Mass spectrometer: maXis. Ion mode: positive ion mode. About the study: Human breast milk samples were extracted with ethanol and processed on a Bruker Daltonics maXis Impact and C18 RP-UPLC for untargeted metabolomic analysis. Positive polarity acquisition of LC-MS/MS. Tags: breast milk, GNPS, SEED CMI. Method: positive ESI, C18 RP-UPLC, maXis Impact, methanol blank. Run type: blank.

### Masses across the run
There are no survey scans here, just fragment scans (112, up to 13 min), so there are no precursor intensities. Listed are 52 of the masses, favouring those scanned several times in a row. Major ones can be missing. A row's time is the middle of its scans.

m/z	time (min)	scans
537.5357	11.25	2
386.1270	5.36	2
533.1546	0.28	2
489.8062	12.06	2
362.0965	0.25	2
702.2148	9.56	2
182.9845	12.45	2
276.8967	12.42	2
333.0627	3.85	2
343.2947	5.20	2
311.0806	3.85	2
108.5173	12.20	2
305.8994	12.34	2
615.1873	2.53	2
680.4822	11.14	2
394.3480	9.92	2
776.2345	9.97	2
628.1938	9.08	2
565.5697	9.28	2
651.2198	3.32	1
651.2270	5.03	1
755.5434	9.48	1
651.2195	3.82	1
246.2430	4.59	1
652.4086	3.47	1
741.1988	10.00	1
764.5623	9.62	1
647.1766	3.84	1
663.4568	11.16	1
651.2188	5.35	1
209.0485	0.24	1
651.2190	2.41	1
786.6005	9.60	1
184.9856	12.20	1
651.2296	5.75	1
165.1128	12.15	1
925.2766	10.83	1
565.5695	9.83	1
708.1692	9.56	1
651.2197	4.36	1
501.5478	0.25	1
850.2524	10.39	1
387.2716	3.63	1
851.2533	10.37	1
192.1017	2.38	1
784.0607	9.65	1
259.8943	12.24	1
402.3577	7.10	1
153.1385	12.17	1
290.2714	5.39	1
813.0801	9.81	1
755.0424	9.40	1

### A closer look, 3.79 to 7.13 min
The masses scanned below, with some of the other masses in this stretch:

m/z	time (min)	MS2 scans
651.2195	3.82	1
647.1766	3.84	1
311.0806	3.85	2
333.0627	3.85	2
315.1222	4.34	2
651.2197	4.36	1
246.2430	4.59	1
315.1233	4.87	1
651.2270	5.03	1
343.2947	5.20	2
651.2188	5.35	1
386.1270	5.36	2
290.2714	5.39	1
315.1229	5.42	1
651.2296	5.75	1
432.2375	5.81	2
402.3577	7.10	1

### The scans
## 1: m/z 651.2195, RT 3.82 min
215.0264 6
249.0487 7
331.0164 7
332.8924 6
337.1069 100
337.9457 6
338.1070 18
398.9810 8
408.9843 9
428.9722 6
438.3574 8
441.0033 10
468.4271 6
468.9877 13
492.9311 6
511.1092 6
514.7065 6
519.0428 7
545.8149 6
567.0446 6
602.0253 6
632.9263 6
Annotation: Tentative composition C36H36NaO10+. Confidence 0.64.

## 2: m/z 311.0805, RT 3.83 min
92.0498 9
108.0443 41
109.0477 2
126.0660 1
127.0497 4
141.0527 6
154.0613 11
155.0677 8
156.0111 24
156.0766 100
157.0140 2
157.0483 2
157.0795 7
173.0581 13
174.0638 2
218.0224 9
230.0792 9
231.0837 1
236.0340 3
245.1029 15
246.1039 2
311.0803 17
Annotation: Assigned ions: 156.0766 C6H10N3O2+, 156.0111 C6H6NO2S+, 108.0443 C6H6NO+. Likely Sulfadimethoxine, COc1cc(NS(=O)(=O)c2ccc(N)cc2)nc(OC)n1 (C12H14N4O4S, [M+H]+). Confidence 0.79. Likely class: Benzene and substituted derivatives.
Chance of each structure for C12H14N4O4S [M+H]+:
Sulfadimethoxine, COc1cc(NS(=O)(=O)c2ccc(N)cc2)nc(OC)n1 0.79
sulphamoprine, COc1cc(OC)nc(NS(=O)(=O)c2ccc(N)cc2)n1 0.09
Sulfadoxine, COc1ncnc(NS(=O)(=O)c2ccc(N)cc2)c1OC 0.05
not listed 0.07

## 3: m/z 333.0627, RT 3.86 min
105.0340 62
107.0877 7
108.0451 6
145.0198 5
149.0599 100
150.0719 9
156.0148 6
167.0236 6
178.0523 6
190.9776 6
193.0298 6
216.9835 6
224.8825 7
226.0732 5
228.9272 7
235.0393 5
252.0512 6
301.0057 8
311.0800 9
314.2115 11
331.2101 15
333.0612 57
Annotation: Appears at about the same time as scan 2, and together they fit one molecule, C12H14N4O4S, as [M+H]+ there and [M+Na]+ here. [M+Na]+ of C12H14N4O4S; best candidate, uncertain: Sulfadimethoxine, COc1cc(NS(=O)(=O)c2ccc(N)cc2)nc(OC)n1. Confidence 0.53. Likely class: Benzene and substituted derivatives. This ion alone may not settle the call.

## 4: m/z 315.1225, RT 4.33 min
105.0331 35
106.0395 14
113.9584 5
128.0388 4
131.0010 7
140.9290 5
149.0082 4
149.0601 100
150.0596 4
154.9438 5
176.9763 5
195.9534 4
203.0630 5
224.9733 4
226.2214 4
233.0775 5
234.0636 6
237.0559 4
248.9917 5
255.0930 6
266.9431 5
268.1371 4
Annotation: [M+H]+ of C18H18O5; best candidate, uncertain: Diethylene glycol dibenzoate, O=C(OCCOCCOC(=O)c1ccccc1)c1ccccc1. This scan alone may not settle the call. Confidence 0.51.
Chance of each structure for C18H18O5 [M+H]+:
Diethylene glycol dibenzoate, O=C(OCCOCCOC(=O)c1ccccc1)c1ccccc1 0.51
2-[2-(2-benzoyloxyethoxy)ethyl]benzoic acid, O=C(OCCOCCc1ccccc1C(=O)O)c1ccccc1 0.04
not listed 0.45

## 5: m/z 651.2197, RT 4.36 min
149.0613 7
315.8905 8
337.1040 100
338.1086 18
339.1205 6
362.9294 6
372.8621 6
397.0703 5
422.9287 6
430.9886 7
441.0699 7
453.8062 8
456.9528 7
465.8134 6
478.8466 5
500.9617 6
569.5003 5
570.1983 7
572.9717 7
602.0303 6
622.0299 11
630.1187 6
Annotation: Tentative composition C36H36NaO10+. Confidence 0.57.

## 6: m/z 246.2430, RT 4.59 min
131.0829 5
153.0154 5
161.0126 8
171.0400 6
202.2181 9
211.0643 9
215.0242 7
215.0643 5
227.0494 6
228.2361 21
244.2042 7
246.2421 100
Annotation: Ion formula C14H32NO2+; adduct and structure open. This scan alone may not settle the call.

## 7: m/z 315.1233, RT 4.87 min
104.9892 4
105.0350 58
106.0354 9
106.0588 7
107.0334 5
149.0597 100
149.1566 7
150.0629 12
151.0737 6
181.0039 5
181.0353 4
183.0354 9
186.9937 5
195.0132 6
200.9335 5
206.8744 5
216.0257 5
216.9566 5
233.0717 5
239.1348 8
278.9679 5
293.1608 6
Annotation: Likely Diethylene glycol dibenzoate, O=C(OCCOCCOC(=O)c1ccccc1)c1ccccc1 (C18H18O5, [M+H]+). This scan alone may not settle the call. Confidence 0.87.
Chance of each structure for C18H18O5 [M+H]+:
Diethylene glycol dibenzoate, O=C(OCCOCCOC(=O)c1ccccc1)c1ccccc1 0.87
not listed 0.13

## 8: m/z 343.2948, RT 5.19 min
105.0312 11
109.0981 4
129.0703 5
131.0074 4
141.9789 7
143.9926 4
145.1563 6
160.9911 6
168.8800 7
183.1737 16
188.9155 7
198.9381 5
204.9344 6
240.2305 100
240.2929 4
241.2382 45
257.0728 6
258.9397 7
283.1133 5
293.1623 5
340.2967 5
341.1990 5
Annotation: Ion formula C19H39N2O3+; adduct and structure open. This scan alone may not settle the call.

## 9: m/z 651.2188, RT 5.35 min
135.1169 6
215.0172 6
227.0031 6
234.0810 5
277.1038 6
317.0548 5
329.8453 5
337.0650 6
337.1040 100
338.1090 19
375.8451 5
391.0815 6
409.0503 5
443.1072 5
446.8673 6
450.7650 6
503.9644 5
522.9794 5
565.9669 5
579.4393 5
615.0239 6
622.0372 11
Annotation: Tentatively Diethylene glycol dibenzoate, O=C(OCCOCCOC(=O)c1ccccc1)c1ccccc1 or a related isomer (C18H18O5, [2M+Na]+). This ion alone may not settle the call. Confidence 0.61.

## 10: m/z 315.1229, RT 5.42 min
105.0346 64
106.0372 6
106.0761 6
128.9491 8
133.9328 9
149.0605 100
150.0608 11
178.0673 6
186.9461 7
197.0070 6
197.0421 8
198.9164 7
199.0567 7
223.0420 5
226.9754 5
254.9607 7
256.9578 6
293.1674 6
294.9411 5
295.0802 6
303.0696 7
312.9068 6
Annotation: [M+H]+ of C18H18O5; probably Diethylene glycol dibenzoate, O=C(OCCOCCOC(=O)c1ccccc1)c1ccccc1 or a near isomer. This scan alone may not settle the call. Confidence 0.71.
Chance of each structure for C18H18O5 [M+H]+:
Diethylene glycol dibenzoate, O=C(OCCOCCOC(=O)c1ccccc1)c1ccccc1 0.34
2-[2-(2-benzoyloxyethoxy)ethyl]benzoic acid, O=C(OCCOCCc1ccccc1C(=O)O)c1ccccc1 0.03
not listed 0.63

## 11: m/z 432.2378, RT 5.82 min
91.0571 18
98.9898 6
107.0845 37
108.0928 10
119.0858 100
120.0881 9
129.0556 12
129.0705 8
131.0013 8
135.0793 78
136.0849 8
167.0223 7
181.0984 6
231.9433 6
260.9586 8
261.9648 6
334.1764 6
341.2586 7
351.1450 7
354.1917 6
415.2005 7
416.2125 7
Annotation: Ion formula C24H34NO6+; adduct and structure open. This scan alone may not settle the call. Confidence 0.97.

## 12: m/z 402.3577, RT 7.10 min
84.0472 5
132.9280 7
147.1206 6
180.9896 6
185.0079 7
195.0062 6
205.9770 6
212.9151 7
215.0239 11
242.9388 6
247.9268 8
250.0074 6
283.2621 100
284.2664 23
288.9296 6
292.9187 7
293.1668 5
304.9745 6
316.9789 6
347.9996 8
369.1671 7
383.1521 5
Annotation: Tentative composition C23H48NO4+. Confidence 0.79.

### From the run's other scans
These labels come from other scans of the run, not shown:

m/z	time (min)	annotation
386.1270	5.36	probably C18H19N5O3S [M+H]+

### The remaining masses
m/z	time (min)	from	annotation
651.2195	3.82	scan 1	tentatively C36H36NaO10+
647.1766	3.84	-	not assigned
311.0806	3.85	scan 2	likely Sulfadimethoxine, C12H14N4O4S [M+H]+, often an added standard
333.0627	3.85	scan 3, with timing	probably [M+Na]+ of the molecule that gives 311.0806 (likely Sulfadimethoxine), often an added standard
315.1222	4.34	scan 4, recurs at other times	tentatively Diethylene glycol dibenzoate, C18H18O5 [M+H]+, usually a lab contaminant (perhaps background, or a peak's tail)
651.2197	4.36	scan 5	tentatively C36H36NaO10+
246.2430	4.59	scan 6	probably C14H32NO2+
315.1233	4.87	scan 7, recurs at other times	likely Diethylene glycol dibenzoate, C18H18O5 [M+H]+, usually a lab contaminant (perhaps background, or a peak's tail)
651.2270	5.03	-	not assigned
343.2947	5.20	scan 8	probably C19H39N2O3+
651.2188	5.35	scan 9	tentatively Diethylene glycol dibenzoate or an isomer, C18H18O5 [2M+Na]+, usually a lab contaminant
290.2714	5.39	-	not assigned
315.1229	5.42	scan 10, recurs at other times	likely Diethylene glycol dibenzoate or an isomer, C18H18O5 [M+H]+, usually a lab contaminant (perhaps background, or a peak's tail)
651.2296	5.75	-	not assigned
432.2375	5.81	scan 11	probably C24H34NO6+
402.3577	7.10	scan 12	tentatively C23H48NO4+

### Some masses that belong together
- At 3.85 min, 2 masses probably come from one molecule, likely Sulfadimethoxine (C12H14N4O4S), often an added standard: 311.0806 [M+H]+ and 333.0627 [M+Na]+.